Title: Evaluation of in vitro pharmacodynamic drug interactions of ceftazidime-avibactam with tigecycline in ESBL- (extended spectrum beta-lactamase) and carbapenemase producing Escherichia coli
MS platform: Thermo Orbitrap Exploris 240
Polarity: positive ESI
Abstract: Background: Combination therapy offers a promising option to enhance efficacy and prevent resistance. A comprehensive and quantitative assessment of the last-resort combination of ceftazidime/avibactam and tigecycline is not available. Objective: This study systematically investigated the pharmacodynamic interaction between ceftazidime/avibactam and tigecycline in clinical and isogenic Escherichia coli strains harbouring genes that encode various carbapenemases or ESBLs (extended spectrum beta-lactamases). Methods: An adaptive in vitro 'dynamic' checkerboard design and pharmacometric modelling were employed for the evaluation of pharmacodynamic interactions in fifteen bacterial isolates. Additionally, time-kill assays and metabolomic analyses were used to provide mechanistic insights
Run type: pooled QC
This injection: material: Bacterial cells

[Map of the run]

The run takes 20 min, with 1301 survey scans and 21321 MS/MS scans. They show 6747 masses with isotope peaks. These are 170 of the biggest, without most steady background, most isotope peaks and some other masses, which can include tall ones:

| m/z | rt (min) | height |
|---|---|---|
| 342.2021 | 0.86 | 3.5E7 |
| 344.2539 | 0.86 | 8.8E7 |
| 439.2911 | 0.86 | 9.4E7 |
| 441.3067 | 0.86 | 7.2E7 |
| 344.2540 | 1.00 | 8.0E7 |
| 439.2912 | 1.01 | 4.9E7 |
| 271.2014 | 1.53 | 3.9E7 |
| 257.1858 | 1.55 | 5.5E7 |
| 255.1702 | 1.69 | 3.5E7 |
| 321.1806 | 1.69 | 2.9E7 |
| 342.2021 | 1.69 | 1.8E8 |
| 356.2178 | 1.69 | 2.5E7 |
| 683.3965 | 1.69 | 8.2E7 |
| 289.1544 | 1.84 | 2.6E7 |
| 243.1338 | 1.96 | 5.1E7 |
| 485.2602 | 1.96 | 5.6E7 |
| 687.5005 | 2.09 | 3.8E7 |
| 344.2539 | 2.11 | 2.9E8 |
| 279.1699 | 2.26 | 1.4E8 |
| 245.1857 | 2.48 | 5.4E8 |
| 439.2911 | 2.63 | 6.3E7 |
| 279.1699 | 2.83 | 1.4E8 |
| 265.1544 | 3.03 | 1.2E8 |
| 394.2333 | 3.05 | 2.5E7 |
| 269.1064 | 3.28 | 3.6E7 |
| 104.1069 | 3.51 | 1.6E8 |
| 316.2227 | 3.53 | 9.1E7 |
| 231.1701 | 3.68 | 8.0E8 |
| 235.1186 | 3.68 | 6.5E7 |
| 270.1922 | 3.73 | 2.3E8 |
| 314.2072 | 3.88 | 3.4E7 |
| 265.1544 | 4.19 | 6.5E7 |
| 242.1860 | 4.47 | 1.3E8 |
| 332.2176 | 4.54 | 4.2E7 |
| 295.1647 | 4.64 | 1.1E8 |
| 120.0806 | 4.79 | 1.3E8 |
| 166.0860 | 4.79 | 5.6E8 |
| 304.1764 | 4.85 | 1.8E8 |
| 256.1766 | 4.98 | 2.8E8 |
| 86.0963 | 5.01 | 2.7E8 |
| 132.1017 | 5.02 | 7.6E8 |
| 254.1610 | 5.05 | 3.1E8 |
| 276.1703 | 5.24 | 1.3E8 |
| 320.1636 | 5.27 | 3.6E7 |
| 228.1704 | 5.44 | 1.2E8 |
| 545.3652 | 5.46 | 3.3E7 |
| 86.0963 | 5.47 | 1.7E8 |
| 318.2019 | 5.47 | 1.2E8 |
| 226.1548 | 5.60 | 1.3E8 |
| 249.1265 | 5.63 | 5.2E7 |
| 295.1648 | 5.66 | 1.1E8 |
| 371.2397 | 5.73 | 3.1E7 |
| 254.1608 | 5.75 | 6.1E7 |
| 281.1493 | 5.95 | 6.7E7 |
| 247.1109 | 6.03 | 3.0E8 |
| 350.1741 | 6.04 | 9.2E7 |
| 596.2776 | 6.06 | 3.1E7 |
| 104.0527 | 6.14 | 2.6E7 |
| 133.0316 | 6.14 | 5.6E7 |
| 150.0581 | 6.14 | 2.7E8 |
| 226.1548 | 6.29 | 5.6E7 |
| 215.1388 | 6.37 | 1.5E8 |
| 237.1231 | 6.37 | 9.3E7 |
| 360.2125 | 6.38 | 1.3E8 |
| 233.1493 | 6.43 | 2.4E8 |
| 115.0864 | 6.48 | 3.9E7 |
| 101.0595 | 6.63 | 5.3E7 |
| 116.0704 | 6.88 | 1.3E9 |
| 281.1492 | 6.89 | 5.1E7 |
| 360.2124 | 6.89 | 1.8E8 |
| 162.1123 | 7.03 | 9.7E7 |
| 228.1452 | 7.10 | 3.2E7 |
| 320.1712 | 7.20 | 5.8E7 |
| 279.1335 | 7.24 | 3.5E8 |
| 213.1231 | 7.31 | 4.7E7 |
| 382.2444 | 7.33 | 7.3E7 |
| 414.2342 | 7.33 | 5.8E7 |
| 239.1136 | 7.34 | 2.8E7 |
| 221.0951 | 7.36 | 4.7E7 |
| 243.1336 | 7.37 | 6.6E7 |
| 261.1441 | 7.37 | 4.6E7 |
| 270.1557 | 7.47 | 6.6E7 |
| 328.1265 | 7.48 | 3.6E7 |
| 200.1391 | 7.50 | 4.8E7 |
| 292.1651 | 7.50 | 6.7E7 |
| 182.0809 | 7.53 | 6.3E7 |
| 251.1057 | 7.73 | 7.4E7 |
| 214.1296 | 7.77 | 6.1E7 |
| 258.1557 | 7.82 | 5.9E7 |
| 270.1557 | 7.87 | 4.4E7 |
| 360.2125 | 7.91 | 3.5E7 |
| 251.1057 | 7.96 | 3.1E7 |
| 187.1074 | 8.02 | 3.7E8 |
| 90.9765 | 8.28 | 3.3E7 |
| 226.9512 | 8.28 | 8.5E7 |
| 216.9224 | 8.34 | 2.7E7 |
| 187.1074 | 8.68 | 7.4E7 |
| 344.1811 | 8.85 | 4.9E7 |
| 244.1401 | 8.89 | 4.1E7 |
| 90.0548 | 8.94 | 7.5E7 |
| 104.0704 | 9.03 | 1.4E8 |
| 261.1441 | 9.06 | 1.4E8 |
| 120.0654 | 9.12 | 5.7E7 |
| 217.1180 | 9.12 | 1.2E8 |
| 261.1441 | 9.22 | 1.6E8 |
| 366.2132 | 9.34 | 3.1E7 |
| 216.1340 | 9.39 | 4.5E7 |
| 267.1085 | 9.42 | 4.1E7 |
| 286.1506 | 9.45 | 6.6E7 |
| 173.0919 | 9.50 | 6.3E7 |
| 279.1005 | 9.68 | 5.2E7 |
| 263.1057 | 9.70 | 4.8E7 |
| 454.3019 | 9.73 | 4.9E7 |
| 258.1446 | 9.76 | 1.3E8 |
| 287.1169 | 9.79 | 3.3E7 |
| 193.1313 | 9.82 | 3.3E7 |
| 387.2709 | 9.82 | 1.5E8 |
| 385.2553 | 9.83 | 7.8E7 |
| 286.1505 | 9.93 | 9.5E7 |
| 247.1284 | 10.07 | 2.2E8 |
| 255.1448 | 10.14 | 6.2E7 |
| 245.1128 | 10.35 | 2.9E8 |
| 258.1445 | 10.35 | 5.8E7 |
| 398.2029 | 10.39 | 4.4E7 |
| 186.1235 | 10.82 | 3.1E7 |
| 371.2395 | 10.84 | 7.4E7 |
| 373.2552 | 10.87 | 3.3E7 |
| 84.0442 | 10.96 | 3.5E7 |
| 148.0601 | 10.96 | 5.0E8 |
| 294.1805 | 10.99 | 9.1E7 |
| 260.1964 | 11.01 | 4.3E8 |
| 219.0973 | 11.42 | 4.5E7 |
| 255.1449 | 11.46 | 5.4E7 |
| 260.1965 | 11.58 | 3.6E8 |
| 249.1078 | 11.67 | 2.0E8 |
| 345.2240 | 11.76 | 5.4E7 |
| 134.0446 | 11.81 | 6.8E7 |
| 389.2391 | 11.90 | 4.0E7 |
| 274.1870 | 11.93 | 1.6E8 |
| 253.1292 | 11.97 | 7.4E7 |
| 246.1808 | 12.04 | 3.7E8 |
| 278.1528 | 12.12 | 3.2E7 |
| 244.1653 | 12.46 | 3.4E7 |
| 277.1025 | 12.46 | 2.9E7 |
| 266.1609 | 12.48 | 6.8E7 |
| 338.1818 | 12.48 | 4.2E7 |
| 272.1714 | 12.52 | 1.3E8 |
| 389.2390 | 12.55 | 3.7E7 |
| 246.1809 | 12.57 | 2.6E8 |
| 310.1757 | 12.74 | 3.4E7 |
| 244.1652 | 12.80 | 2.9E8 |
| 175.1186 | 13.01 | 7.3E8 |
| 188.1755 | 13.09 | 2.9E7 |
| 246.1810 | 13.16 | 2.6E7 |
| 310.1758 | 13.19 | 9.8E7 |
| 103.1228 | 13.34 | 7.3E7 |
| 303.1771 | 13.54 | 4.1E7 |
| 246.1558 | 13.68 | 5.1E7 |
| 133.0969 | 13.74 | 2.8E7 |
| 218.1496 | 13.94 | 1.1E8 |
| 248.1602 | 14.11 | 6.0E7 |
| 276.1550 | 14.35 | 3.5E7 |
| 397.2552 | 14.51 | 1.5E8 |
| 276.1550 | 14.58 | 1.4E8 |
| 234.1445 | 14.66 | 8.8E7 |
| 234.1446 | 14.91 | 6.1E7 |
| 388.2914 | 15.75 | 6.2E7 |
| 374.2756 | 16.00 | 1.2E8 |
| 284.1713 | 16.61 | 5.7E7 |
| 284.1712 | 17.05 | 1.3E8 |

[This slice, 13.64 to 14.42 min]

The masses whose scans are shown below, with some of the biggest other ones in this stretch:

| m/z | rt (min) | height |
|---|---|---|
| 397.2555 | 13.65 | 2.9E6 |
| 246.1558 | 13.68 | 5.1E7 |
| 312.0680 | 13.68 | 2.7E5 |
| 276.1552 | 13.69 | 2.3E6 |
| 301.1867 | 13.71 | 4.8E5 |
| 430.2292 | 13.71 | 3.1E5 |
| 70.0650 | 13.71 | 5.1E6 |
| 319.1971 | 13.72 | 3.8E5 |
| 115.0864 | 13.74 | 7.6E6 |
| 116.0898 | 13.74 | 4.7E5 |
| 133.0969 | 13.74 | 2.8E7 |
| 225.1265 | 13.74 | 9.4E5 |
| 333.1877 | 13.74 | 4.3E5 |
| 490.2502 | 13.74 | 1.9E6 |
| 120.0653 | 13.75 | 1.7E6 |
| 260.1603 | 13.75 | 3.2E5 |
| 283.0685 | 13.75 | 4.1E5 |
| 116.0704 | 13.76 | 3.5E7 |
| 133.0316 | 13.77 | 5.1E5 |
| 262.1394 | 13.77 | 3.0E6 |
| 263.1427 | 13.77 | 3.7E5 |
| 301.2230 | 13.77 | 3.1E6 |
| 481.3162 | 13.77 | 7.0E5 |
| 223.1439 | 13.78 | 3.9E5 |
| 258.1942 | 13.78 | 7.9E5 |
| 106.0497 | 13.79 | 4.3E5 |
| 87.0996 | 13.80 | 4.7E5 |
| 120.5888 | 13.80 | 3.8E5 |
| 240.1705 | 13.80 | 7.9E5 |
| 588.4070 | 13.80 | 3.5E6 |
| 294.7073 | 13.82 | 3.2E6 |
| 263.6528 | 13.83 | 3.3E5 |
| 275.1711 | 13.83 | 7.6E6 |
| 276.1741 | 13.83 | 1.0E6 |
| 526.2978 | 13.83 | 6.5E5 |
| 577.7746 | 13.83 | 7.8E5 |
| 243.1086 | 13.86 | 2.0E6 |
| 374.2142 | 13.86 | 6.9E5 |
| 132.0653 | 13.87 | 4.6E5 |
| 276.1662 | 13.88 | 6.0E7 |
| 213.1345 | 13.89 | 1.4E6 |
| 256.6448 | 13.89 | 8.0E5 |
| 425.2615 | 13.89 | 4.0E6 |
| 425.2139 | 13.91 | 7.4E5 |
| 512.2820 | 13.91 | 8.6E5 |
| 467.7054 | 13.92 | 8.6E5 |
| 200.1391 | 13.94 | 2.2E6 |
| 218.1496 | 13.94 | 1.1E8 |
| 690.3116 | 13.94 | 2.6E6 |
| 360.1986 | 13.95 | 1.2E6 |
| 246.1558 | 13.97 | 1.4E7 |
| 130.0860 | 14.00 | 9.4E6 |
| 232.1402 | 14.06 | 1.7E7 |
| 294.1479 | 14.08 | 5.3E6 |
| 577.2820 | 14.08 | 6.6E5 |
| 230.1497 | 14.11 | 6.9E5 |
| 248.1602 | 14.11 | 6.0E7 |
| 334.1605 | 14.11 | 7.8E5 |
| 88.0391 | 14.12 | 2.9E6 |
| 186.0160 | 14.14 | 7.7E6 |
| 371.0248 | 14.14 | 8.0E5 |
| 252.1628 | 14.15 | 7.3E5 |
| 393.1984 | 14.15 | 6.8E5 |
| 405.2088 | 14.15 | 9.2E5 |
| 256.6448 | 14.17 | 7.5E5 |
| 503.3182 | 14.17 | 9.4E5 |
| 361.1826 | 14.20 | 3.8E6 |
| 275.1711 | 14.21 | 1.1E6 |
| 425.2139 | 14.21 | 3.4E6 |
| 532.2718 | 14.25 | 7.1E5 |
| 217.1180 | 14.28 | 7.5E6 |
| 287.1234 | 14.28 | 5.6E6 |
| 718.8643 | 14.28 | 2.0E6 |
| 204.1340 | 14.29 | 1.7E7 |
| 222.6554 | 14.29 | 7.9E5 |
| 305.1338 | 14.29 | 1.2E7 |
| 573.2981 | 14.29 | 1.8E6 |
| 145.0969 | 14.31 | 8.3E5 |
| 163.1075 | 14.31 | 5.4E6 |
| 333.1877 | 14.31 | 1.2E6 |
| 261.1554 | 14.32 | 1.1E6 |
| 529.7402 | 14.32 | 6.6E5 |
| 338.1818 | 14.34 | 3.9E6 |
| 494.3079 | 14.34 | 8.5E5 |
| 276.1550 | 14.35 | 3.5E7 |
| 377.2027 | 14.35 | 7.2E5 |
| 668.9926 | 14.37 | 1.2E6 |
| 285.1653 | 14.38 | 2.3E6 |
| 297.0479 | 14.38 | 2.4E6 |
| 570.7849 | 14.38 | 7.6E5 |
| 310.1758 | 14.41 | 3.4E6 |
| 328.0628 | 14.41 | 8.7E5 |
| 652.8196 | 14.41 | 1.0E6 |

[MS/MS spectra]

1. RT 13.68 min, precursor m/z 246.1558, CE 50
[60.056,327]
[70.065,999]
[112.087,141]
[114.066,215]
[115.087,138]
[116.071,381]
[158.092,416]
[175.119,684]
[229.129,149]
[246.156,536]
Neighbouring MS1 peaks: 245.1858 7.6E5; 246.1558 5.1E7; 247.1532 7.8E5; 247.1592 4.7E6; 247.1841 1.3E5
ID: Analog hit: Valylarginine | CC(C)C(N)C(=O)NC(CCCN=C(N)N)C(=O)O | [M+H]+ | delta -28.0313 | -C2H4. Ion C9H20N5O3+, neutral C9H19N5O3. Treat the relationship as a lead only.
Peak formulas, by exact mass:
m/z 70.065 C4H8N+ loss of C5H12N4O3
m/z 112.087 C5H10N3+ loss of C4H10N2O3
m/z 114.066 C4H8N3O+ loss of C5H12N2O2
m/z 115.087 C5H11N2O+ loss of C4H9N3O2
m/z 116.071 C5H10NO2+ loss of C4H10N4O
m/z 158.092 C6H12N3O2+ loss of C3H8N2O
m/z 175.119 C6H15N4O2+ loss of C3H5NO
m/z 229.129 C9H17N4O3+ loss of NH3
m/z 246.156 C9H20N5O3+ precursor

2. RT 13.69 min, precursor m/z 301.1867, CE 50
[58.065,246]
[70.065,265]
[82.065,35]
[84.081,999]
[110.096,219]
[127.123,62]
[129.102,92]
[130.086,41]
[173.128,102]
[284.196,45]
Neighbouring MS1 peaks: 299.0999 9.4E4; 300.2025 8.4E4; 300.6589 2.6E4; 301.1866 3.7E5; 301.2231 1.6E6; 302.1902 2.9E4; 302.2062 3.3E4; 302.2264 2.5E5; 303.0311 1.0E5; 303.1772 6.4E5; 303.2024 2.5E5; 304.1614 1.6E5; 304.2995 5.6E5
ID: Likely formula C13H24N4O4 ([M+H]+, ion C13H25N4O4+).
Peak formulas, by exact mass:
m/z 58.065 C3H8N+
m/z 70.065 C4H8N+
m/z 84.081 C5H10N+
m/z 110.096 C7H12N+ loss of C6H13N3O4
m/z 127.123 C7H15N2+ loss of C6H10N2O4
m/z 129.102 C6H13N2O+ loss of C7H12N2O3
m/z 130.086 C6H12NO2+ loss of C7H13N3O2
m/z 173.128 C8H17N2O2+ loss of C5H8N2O2

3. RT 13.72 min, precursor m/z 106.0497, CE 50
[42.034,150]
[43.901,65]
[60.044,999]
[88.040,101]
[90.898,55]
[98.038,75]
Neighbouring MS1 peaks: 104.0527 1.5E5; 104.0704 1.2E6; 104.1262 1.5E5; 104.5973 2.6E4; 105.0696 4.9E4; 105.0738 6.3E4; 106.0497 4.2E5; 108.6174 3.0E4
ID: Likely SERINE, NC(CO)C(=O)O (C3H7NO3, [M+H]+). Class: Carboxylic acids and derivatives.
Peak formulas, by exact mass:
m/z 42.034 C2H4N+ loss of CH2O2 + H2O
m/z 60.044 C2H6NO+ loss of CH2O2
m/z 88.040 C3H6NO2+ loss of H2O
Structure candidates for C3H7NO3 [M+H]+, most likely first:
SERINE, NC(CO)C(=O)O: 0.72
none of these: 0.28

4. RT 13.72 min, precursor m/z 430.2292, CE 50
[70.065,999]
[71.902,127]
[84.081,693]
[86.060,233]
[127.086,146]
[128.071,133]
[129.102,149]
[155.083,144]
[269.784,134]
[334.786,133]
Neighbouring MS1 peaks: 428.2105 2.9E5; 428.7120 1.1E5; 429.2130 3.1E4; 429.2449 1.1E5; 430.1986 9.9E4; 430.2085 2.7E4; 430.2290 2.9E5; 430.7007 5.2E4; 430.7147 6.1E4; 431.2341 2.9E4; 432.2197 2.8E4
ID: Low-mass fragments fit 129.102 C6H13N2O+, 128.071 C6H10NO2+, 127.086 C6H11N2O+, 86.060 C4H8NO+, 84.081 C5H10N+, 70.065 C4H8N+. Ranked ion formulas (unconfirmed): C18H32N5O7+ 0.49.

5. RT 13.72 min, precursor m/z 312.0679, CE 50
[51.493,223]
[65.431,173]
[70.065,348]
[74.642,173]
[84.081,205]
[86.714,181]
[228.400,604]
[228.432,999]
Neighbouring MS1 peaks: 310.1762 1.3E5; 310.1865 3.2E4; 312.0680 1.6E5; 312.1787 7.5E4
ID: The ion is C9H18N3O5S2+. This scan alone may not settle the call. Some main peaks are unassigned, so the spectrum may be mixed.

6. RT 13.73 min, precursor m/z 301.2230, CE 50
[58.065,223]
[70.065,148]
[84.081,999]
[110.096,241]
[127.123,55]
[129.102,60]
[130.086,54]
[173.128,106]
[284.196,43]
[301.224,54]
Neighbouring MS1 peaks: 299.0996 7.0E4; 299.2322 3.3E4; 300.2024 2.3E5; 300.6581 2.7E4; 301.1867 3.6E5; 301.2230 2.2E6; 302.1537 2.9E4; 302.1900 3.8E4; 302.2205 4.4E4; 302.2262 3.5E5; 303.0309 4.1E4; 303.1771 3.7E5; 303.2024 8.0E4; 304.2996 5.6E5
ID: Likely formula C14H28N4O3 ([M+H]+, ion C14H29N4O3+). Class: Carboxylic acids and derivatives.
Peak formulas, by exact mass:
m/z 58.065 C3H8N+
m/z 70.065 C4H8N+
m/z 84.081 C5H10N+
m/z 110.096 C7H12N+ loss of C7H17N3O3
m/z 127.123 C7H15N2+ loss of C7H14N2O3
m/z 129.102 C6H13N2O+ loss of C8H16N2O2
m/z 130.086 C6H12NO2+ loss of C8H17N3O
m/z 173.128 C8H17N2O2+ loss of C6H12N2O
m/z 284.196 C14H26N3O3+ loss of NH3
m/z 301.224 C14H29N4O3+ precursor

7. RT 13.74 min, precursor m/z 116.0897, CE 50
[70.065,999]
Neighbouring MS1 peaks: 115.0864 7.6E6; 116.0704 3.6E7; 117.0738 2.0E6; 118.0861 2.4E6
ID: The ion is C5H11N2O+. What was isolated is the M+1 isotope of that ion. The spectrum may be mixed.

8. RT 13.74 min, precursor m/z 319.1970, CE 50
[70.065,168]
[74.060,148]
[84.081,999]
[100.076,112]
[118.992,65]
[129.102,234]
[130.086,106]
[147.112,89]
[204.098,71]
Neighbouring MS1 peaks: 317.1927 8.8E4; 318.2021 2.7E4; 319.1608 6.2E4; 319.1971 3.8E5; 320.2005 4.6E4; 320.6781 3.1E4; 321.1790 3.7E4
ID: Likely formula C13H26N4O5 ([M+H]+, ion C13H27N4O5+).
Peak formulas, by exact mass:
m/z 70.065 C4H8N+
m/z 74.060 C3H8NO+
m/z 84.081 C5H10N+
m/z 100.076 C5H10NO+
m/z 129.102 C6H13N2O+ loss of C7H14N2O4
m/z 130.086 C6H12NO2+ loss of C7H15N3O3
m/z 147.112 C6H15N2O2+ loss of C7H12N2O3
m/z 204.098 C7H14N3O4+ loss of C6H13NO

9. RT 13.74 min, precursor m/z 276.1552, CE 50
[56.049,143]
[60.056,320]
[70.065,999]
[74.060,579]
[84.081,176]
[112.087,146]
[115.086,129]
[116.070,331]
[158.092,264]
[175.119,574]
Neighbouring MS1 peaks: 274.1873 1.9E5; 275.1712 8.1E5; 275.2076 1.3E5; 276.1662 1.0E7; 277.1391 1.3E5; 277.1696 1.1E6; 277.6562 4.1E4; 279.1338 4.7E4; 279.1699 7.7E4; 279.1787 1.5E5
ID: Tentative composition C11H22N3O5+. The spectrum may be mixed.
Peak formulas, by exact mass:
m/z 56.049 C3H6N+
m/z 70.065 C4H8N+
m/z 74.060 C3H8NO+
m/z 84.081 C5H10N+ loss of C6H12N2O5
m/z 112.087 C5H10N3+ loss of C6H12O5
m/z 115.086 C5H11N2O+ loss of C6H11NO4
m/z 116.070 C5H10NO2+ loss of C6H12N2O3
m/z 158.092 C6H12N3O2+ loss of C5H10O3

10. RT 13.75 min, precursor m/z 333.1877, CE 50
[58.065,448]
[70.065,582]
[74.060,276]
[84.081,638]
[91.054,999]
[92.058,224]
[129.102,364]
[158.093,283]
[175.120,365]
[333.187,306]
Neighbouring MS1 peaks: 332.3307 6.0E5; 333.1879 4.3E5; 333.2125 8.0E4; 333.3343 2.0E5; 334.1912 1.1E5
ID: Likely formula C12H24N6O5 ([M+H]+, ion C12H25N6O5+). Class: Polypeptides.
Peak formulas, by exact mass:
m/z 58.065 C3H8N+
m/z 70.065 C4H8N+
m/z 74.060 C3H8NO+
m/z 84.081 C5H10N+
m/z 91.054 C7H7+
m/z 129.102 C6H13N2O+
m/z 158.093 C6H12N3O2+ loss of C6H13N3O3
m/z 175.120 C6H15N4O2+ loss of C6H10N2O3
m/z 333.187 C12H25N6O5+ precursor

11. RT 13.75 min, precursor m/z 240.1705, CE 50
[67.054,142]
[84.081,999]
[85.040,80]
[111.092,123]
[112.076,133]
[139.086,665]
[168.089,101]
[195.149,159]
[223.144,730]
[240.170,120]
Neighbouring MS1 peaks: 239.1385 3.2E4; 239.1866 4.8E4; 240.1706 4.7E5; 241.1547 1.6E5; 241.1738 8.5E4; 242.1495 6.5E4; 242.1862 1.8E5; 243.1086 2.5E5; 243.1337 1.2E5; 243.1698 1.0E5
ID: The ion is C12H22N3O2+.
Peak formulas, by exact mass:
m/z 67.054 C5H7+ loss of C7H15N3O2
m/z 84.081 C5H10N+ loss of C7H12N2O2
m/z 85.040 C3H5N2O+ loss of C9H17NO
m/z 111.092 C6H11N2+ loss of C6H11NO2
m/z 112.076 C6H10NO+ loss of C6H12N2O
m/z 139.086 C7H11N2O+ loss of C5H11NO
m/z 168.089 C8H12N2O2+•
m/z 195.149 C11H19N2O+ loss of CH3NO
m/z 223.144 C12H19N2O2+ loss of NH3
m/z 240.170 C12H22N3O2+ precursor

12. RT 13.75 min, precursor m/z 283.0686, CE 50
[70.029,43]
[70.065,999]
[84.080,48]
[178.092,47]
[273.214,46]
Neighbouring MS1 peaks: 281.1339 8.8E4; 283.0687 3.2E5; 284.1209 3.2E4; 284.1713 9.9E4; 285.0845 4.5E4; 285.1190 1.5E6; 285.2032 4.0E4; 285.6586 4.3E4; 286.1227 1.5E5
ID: The ion is C10H16KN2O5+. Another ion of the same compound would help confirm this.
Peak formulas, by exact mass:
m/z 70.029 C3H4NO+
m/z 70.065 C4H8N+
m/z 84.080 C5H10N+ loss of C5H6KNO5

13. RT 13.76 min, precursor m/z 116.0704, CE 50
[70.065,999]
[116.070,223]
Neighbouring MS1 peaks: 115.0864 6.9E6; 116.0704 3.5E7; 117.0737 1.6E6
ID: The ion is C5H10NO2+. Another ion of the same compound would help confirm this.
Peak formulas, by exact mass:
m/z 70.065 C4H8N+ loss of CH2O2
m/z 116.070 C5H10NO2+ precursor

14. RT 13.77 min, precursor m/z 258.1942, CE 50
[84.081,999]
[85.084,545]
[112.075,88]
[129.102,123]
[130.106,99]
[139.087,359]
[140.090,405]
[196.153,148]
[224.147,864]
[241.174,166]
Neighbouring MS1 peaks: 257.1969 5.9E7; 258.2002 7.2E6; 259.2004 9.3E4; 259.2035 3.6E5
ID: Low-mass fragments fit 139.087 C7H11N2O+, 129.102 C6H13N2O+, 84.081 C5H10N+. The spectrum may be mixed.

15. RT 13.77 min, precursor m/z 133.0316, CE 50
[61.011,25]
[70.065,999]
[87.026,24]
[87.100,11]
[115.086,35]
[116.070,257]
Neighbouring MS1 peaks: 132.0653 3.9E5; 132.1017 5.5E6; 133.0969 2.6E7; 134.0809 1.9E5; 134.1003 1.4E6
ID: Unknown. The spectrum may be mixed.

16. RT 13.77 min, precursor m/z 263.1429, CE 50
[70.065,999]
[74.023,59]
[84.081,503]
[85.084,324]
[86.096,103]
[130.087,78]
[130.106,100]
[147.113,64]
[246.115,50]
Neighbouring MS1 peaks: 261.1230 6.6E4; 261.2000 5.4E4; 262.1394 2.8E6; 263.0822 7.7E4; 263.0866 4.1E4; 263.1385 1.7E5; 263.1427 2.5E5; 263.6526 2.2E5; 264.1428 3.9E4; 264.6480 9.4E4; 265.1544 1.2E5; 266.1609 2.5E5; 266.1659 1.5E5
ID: Likely formula C10H19N3O5 ([M+H]+, ion C10H20N3O5+). What was isolated is the M+1 isotope of that ion. The spectrum may be mixed.

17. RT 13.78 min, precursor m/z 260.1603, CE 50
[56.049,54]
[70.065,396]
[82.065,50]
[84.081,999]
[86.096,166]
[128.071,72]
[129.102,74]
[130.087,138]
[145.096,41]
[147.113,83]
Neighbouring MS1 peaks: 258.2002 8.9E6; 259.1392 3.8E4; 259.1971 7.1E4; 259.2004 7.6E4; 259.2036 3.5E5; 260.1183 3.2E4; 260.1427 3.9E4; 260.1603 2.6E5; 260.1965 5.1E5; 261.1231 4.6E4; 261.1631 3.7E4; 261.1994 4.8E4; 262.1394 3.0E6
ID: Likely formula C11H21N3O4 ([M+H]+, ion C11H22N3O4+). The spectrum may be mixed.
Peak formulas, by exact mass:
m/z 56.049 C3H6N+
m/z 70.065 C4H8N+ loss of C7H14N2O4
m/z 82.065 C5H8N+ loss of C6H14N2O4
m/z 84.081 C5H10N+ loss of C6H12N2O4
m/z 86.096 C5H12N+ loss of C6H10N2O4
m/z 128.071 C6H10NO2+ loss of C5H12N2O2
m/z 129.102 C6H13N2O+ loss of C5H9NO3
m/z 130.087 C6H12NO2+ loss of C5H10N2O2
m/z 145.096 C6H13N2O2+ loss of C5H9NO2
m/z 147.113 C6H15N2O2+ loss of C5H7NO2

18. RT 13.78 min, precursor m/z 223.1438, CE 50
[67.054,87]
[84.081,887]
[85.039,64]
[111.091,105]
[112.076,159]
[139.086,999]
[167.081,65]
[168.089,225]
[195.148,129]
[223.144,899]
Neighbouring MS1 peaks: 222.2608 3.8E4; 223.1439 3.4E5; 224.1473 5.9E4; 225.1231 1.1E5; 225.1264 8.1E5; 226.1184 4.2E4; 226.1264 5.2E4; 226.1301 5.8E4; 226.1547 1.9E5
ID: Comes out with scan 11, which has this ion among its fragments, so it may be a piece formed before the scan. Without that clue: The ion is C12H19N2O2+.
Peak formulas, by exact mass:
m/z 67.054 C5H7+ loss of C7H12N2O2
m/z 84.081 C5H10N+ loss of C7H9NO2
m/z 85.039 C3H5N2O+ loss of C9H14O
m/z 111.091 C6H11N2+ loss of C6H8O2
m/z 112.076 C6H10NO+ loss of C6H9NO
m/z 139.086 C7H11N2O+ loss of C5H8O
m/z 167.081 C8H11N2O2+ loss of C4H8
m/z 168.089 C8H12N2O2+•
m/z 195.148 C11H19N2O+ loss of CO
m/z 223.144 C12H19N2O2+ precursor

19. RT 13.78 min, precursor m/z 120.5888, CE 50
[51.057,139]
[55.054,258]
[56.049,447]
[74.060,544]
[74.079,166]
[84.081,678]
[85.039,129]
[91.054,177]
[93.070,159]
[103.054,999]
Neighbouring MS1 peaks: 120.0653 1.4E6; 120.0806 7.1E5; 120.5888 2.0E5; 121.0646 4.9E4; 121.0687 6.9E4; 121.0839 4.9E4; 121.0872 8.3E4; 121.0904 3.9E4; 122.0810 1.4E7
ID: Unknown. The spectrum may be mixed.

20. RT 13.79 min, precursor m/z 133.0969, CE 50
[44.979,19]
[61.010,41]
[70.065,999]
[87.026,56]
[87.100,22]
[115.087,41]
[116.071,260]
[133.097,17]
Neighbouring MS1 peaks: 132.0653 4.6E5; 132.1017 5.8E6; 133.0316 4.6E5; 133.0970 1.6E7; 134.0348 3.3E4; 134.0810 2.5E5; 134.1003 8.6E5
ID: Likely Ornithine, NCCCC(N)C(=O)O (C5H12N2O2, [M+H]+). Class: Carboxylic acids and derivatives.
Peak formulas, by exact mass:
m/z 70.065 C4H8N+ loss of CH5NO2
m/z 115.087 C5H11N2O+ loss of H2O
m/z 116.071 C5H10NO2+ loss of NH3
m/z 133.097 C5H13N2O2+ precursor
Structure candidates for C5H12N2O2 [M+H]+, most likely first:
Ornithine, NCCCC(N)C(=O)O: 0.83
none of these: 0.17

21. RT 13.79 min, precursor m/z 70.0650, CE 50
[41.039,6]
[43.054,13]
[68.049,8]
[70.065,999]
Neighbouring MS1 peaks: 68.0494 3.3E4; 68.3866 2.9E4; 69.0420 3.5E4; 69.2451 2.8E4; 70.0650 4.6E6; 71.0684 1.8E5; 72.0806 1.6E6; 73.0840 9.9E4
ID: The ion is C4H8N+. Possibly formed in the source.
Peak formulas, by exact mass:
m/z 41.039 C3H5+ loss of CH3N
m/z 43.054 C3H7+ loss of HCN
m/z 70.065 C4H8N+ precursor

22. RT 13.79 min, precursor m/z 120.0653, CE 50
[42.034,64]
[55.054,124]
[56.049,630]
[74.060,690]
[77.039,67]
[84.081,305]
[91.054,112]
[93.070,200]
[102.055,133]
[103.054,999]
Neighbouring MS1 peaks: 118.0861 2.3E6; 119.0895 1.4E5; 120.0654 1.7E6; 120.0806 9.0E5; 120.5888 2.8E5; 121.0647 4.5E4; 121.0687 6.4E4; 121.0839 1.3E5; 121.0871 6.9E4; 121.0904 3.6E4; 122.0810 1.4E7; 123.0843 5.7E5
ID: The ion is C4H10NO3+.

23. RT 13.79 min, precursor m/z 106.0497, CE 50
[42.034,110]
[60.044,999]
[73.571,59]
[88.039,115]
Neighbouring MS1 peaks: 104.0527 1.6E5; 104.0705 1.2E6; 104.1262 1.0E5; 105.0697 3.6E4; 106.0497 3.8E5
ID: Likely SERINE, NC(CO)C(=O)O (C3H7NO3, [M+H]+). Class: Carboxylic acids and derivatives.
Peak formulas, by exact mass:
m/z 42.034 C2H4N+ loss of CH2O2 + H2O
m/z 60.044 C2H6NO+ loss of CH2O2
m/z 88.039 C3H6NO2+ loss of H2O
Structure candidates for C3H7NO3 [M+H]+, most likely first:
SERINE, NC(CO)C(=O)O: 0.72
none of these: 0.28

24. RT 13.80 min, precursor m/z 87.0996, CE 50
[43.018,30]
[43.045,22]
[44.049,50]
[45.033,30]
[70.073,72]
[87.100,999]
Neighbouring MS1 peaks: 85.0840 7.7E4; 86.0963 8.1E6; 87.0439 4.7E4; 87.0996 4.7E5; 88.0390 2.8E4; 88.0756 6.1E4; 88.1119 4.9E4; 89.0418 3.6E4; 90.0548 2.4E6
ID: Tentative composition C5H12N+. What was isolated is the M+1 isotope of that ion.

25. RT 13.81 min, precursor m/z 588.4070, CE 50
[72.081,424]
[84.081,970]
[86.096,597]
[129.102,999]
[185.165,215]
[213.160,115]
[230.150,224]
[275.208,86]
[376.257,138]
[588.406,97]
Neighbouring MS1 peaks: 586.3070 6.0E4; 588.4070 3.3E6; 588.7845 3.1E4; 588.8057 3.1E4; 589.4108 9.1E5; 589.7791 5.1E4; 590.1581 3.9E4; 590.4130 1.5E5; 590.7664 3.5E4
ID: Likely formula C27H53N7O7 ([M+H]+, ion C27H54N7O7+). Class: Polypeptides.
Peak formulas, by exact mass:
m/z 72.081 C4H10N+
m/z 84.081 C5H10N+
m/z 86.096 C5H12N+
m/z 129.102 C6H13N2O+
m/z 185.165 C10H21N2O+
m/z 213.160 C11H21N2O2+
m/z 230.150 C10H20N3O3+
m/z 275.208 C12H27N4O3+
m/z 588.406 C27H54N7O7+ precursor
Structure candidates for C27H53N7O7 [M+H]+, most likely first:
CCC(C)C(NC(=O)C(N)C(C)C)C(=O)NC(C(=O)NC(CCCCN)C(=O)NC(CCCCN)C(=O)O)C(C)O (in silico): 0.15
none of these: 0.85

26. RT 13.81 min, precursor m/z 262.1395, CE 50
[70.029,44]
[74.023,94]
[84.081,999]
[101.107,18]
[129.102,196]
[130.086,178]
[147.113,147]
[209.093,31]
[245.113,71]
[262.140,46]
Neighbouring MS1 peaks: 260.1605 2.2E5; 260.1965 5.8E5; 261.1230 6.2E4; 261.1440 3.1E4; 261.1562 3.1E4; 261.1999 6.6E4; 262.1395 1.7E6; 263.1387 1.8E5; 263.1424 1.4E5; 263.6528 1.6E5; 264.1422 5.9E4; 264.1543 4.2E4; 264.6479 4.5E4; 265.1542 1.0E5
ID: Likely formula C10H19N3O5 ([M+H]+, ion C10H20N3O5+). Class: Carboxylic acids and derivatives.
Peak formulas, by exact mass:
m/z 70.029 C3H4NO+ loss of C7H16N2O4
m/z 74.023 C2H4NO2+ loss of C8H16N2O3
m/z 84.081 C5H10N+ loss of C5H10N2O5
m/z 129.102 C6H13N2O+ loss of C4H7NO4
m/z 130.086 C6H12NO2+ loss of C4H8N2O3
m/z 147.113 C6H15N2O2+ loss of C4H5NO3
m/z 245.113 C10H17N2O5+ loss of NH3
m/z 262.140 C10H20N3O5+ precursor
Structure candidates for C10H19N3O5 [M+H]+, most likely first:
Aspartylysine, NCCCCC(NC(=O)CC(N)C(=O)O)C(=O)O: 0.48
Alpha-Aspartyl-lysine, NCCCCC(NC(=O)C(N)CC(=O)O)C(=O)O: 0.03
none of these: 0.49

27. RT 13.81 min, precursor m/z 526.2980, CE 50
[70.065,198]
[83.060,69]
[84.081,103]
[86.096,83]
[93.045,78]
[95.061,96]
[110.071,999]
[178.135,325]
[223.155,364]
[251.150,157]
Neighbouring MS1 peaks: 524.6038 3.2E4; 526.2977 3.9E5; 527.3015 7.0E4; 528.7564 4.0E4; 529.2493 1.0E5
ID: Likely formula C23H39N7O7 ([M+H]+, ion C23H40N7O7+). Class: Polypeptides.
Peak formulas, by exact mass:
m/z 70.065 C4H8N+
m/z 83.060 C4H7N2+
m/z 84.081 C5H10N+
m/z 86.096 C5H12N+
m/z 93.045 C5H5N2+
m/z 95.061 C5H7N2+
m/z 110.071 C5H8N3+
m/z 178.135 C10H16N3+
m/z 223.155 C11H19N4O+
Structure candidates for C23H39N7O7 [M+H]+, most likely first:
CCC(C)C(NC(=O)C(N)Cc1cnc[nH]1)C(=O)NC(CCCCN)C(=O)NC(CCC(=O)O)C(=O)O: 0.08
CCC(C)C(NC(=O)C(N)Cc1cnc[nH]1)C(=O)NC(CCC(=O)O)C(=O)NC(CCCCN)C(=O)O (in silico): 0.04
CC(C)CC(NC(=O)C(N)Cc1cnc[nH]1)C(=O)NC(CCC(=O)O)C(=O)NC(CCCCN)C(=O)O (in silico): 0.03
none of these: 0.85

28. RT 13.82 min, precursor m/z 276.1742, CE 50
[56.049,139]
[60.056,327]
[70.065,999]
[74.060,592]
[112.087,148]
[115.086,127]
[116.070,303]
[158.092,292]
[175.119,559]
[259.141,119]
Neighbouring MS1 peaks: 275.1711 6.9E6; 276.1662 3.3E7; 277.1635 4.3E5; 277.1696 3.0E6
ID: Likely formula C11H22N4O4 ([M+H]+, ion C11H23N4O4+). What was isolated is the M+1 isotope of that ion. The spectrum may be mixed.

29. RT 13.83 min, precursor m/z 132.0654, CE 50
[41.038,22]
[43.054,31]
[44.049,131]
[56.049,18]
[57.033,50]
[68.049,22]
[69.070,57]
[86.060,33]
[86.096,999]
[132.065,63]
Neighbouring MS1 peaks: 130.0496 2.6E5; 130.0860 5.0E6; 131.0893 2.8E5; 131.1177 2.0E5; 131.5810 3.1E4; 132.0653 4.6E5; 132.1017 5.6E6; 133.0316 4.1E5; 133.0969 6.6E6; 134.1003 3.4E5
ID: The ion is C5H10NO3+. Some main peaks are unassigned, so the spectrum may be mixed. The spectrum may be mixed.

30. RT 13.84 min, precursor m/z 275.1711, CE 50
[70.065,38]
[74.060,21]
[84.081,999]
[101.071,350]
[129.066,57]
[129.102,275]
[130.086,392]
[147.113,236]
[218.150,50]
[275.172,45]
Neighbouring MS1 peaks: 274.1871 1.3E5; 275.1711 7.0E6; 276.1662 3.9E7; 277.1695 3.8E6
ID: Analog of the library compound (NC(CCCCNC(=O)CCC(N)C(=O)O)C(=O)O); mass difference -0.9840, +HN -O. Likely C11H22N4O4, observed as [M+H]+. The formula is firmer than the structure.
Peak formulas, by exact mass:
m/z 70.065 C4H8N+
m/z 84.081 C5H10N+ loss of C6H13N3O4
m/z 101.071 C4H9N2O+ loss of C7H14N2O3
m/z 129.066 C5H9N2O2+ loss of C6H14N2O2
m/z 129.102 C6H13N2O+ loss of C5H10N2O3
m/z 130.086 C6H12NO2+ loss of C5H11N3O2
m/z 147.113 C6H15N2O2+ loss of C5H8N2O2
m/z 275.172 C11H23N4O4+ precursor

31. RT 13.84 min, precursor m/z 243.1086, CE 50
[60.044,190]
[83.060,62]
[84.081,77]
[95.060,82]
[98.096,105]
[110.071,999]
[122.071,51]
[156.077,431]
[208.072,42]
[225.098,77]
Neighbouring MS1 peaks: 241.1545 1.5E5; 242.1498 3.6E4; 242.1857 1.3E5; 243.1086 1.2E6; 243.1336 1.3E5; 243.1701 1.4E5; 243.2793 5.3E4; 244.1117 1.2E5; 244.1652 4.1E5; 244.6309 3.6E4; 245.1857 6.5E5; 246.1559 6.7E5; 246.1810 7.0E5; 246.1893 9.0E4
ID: Level 2: Ser-His | C9H14N4O4 | [M+H]+ | C(O)C(N)C(=O)NC(Cc1cnc[nH]1)C(=O)O. Compound class: Organic acids and derivatives / Carboxylic acids and derivatives.
Peak formulas, by exact mass:
m/z 60.044 C2H6NO+ loss of C7H9N3O3
m/z 83.060 C4H7N2+ from *Cc1cnc[nH]1
m/z 95.060 C5H7N2+ loss of C4H8N2O4
m/z 110.071 C5H8N3+ histidine immonium
m/z 122.071 C6H8N3+ loss of C3H7NO4
m/z 156.077 C6H10N3O2+ from *NC(Cc1cnc[nH]1)C(=O)O
m/z 208.072 C9H10N3O3+ loss of H2O + NH3
m/z 225.098 C9H13N4O3+ loss of H2O

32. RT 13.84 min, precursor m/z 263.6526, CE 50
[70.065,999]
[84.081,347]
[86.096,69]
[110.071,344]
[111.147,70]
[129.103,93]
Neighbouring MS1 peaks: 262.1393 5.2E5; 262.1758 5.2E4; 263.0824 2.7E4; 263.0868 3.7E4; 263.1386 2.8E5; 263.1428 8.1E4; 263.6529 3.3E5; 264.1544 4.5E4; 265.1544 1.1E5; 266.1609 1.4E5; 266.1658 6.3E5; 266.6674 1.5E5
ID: Unknown.

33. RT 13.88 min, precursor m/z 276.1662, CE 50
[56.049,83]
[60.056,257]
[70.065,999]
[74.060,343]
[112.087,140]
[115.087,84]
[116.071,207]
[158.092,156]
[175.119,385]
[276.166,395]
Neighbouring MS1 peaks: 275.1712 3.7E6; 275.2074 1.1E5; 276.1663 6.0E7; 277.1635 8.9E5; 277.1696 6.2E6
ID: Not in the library, but it fragments like Valylarginine (CC(C)C(N)C(=O)NC(CCCN=C(N)N)C(=O)O) offset by +1.9793 = +O -CH2. Formula C10H21N5O4, [M+H]+. The link is tentative.
Peak formulas, by exact mass:
m/z 70.065 C4H8N+
m/z 74.060 C3H8NO+
m/z 112.087 C5H10N3+ loss of C5H12N2O4
m/z 115.087 C5H11N2O+ loss of C5H11N3O3
m/z 116.071 C5H10NO2+ loss of C5H12N4O2
m/z 158.092 C6H12N3O2+ loss of C4H10N2O2
m/z 175.119 C6H15N4O2+ loss of C4H7NO2
m/z 276.166 C10H22N5O4+ precursor

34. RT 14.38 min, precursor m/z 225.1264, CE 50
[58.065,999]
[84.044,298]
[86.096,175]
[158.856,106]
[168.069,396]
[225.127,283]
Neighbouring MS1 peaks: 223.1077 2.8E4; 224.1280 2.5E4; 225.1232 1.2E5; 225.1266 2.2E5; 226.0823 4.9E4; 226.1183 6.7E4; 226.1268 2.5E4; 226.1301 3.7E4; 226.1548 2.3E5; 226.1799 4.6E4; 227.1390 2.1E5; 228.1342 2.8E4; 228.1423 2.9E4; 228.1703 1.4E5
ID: The ion is C8H21N2O3S+.
Peak formulas, by exact mass:
m/z 58.065 C3H8N+ loss of C5H13NO3S
m/z 84.044 C4H6NO+
m/z 86.096 C5H12N+ loss of C3H9NO3S
m/z 168.069 C5H14NO3S+ loss of C3H7N
m/z 225.127 C8H21N2O3S+ precursor

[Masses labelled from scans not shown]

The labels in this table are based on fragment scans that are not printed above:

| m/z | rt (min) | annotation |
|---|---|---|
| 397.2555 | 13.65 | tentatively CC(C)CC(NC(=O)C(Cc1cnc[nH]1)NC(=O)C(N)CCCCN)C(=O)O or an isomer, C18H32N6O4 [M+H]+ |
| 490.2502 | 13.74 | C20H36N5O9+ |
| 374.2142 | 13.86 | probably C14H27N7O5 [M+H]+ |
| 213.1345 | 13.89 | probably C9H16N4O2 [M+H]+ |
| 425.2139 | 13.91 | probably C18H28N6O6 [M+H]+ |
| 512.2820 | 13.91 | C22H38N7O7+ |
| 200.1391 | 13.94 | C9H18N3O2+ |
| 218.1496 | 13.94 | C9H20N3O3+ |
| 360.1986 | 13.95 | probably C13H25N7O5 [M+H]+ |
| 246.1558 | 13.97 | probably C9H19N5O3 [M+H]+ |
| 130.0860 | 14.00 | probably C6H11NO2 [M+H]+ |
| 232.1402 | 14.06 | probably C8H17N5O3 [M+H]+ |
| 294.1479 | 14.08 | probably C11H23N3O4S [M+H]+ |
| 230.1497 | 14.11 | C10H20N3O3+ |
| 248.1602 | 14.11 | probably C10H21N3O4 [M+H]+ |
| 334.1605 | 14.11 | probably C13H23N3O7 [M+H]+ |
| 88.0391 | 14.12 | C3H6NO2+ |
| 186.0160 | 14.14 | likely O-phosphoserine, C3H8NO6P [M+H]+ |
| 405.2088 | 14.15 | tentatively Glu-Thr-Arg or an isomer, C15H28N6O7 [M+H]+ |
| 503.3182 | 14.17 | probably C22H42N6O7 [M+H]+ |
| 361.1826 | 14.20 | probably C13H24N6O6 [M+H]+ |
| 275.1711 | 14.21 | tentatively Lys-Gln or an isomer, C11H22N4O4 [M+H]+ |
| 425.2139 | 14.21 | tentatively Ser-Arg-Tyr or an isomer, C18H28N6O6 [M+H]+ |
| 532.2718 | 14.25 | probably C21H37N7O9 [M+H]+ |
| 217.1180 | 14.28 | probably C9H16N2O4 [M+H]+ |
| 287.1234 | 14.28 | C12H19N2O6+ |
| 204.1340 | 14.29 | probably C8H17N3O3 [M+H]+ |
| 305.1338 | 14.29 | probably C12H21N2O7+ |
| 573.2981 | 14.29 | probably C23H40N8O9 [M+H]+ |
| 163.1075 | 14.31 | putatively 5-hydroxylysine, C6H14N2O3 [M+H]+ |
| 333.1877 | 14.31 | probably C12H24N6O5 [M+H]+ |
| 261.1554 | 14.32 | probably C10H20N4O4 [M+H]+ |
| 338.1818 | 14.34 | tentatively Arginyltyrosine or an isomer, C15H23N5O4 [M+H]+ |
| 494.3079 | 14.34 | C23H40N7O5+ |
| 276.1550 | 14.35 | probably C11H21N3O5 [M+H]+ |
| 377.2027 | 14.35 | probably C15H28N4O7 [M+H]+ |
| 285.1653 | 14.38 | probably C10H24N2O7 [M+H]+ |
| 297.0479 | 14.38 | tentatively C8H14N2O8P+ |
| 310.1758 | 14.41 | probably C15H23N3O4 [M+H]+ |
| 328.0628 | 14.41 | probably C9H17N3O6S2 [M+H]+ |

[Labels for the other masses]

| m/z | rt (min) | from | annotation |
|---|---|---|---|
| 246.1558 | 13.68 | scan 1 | probably C9H19N5O3 [M+H]+ |
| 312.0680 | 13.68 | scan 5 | probably C9H18N3O5S2+ (the spectrum may be mixed) |
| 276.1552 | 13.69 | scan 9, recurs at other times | tentatively C11H22N3O5+ (the spectrum may be mixed) (perhaps background, or a peak's tail) |
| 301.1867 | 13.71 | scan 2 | probably C13H24N4O4 [M+H]+ |
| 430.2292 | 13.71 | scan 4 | no label |
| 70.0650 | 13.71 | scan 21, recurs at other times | C4H8N+ (perhaps background, or a peak's tail) |
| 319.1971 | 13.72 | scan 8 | probably C13H26N4O5 [M+H]+ |
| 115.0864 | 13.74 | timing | probably [M+H-H2O]+ of the molecule that gives 133.0969 (likely Ornithine) |
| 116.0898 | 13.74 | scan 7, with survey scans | probably an isotope peak of 115.0864 |
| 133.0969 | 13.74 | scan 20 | likely Ornithine, C5H12N2O2 [M+H]+ |
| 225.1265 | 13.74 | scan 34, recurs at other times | C8H21N2O3S+ (perhaps background, or a peak's tail) |
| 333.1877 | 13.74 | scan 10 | probably C12H24N6O5 [M+H]+ |
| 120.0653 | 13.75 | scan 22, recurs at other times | probably C4H10NO3+ (perhaps background, or a peak's tail) |
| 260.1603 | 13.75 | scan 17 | probably C11H21N3O4 [M+H]+ (the spectrum may be mixed) |
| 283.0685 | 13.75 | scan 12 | probably C10H16KN2O5+ |
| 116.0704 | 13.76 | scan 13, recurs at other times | probably C5H10NO2+ (perhaps background, or a peak's tail) |
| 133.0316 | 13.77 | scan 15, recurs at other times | no label (perhaps background, or a peak's tail) |
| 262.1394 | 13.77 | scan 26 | probably C10H19N3O5 [M+H]+ |
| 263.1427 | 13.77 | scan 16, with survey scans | probably an isotope peak of 262.1394 |
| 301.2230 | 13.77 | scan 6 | probably C14H28N4O3 [M+H]+ |
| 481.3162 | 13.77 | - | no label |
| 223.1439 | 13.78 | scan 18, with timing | C12H19N2O2+, probably an in-source fragment of the molecule that gives 240.1705 (C12H22N3O2+) |
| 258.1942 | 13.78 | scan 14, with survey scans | probably an isotope peak of 257.1969 |
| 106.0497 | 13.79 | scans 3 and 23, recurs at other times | likely SERINE, C3H7NO3 [M+H]+ (perhaps background, or a peak's tail) |
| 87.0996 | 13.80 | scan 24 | perhaps an isotope peak of C5H12N+ |
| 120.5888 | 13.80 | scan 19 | no label |
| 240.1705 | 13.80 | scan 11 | C12H22N3O2+ |
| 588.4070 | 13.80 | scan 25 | probably C27H53N7O7 [M+H]+ |
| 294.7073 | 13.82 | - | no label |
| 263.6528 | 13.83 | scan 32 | no label |
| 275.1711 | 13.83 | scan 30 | probably C11H22N4O4 [M+H]+ |
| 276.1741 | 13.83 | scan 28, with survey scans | probably an isotope peak of 275.1711 |
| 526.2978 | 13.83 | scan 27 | probably C23H39N7O7 [M+H]+ |
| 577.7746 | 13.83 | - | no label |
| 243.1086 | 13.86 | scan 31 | putatively Ser-His, C9H14N4O4 [M+H]+ |
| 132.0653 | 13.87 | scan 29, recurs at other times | probably C5H10NO3+ (the spectrum may be mixed) (perhaps background, or a peak's tail) |
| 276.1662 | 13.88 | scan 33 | probably C10H21N5O4 [M+H]+ |
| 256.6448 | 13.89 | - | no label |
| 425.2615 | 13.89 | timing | probably [2M+H]+ of the molecule that gives 213.1345 (C9H16N4O2) |
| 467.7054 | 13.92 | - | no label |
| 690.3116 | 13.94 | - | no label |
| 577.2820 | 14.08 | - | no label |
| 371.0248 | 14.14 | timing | probably [2M+H]+ of the molecule that gives 186.0160 (likely O-phosphoserine) |
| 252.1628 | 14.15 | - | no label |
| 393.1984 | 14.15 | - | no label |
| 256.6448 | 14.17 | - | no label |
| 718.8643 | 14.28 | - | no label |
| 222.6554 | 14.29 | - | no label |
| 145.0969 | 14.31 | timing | probably [M+H-H2O]+ of the molecule that gives 163.1075 (putatively 5-hydroxylysine) |
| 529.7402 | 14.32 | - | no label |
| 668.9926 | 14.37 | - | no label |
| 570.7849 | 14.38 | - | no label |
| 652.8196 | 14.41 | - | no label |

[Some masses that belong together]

- At 13.74 min, 2 masses probably come from one molecule, likely Ornithine (C5H12N2O2): 133.0969 [M+H]+ and 115.0864 [M+H-H2O]+.
- At 13.89 min, 2 masses probably come from one molecule, C9H16N4O2: 213.1345 [M+H]+ and 425.2615 [2M+H]+.
- At 14.14 min, 2 masses probably come from one molecule, likely O-phosphoserine (C3H8NO6P): 186.0160 [M+H]+ and 371.0248 [2M+H]+.
- At 14.31 min, 2 masses probably come from one molecule, putatively 5-hydroxylysine (C6H14N2O3): 163.1075 [M+H]+ and 145.0969 [M+H-H2O]+.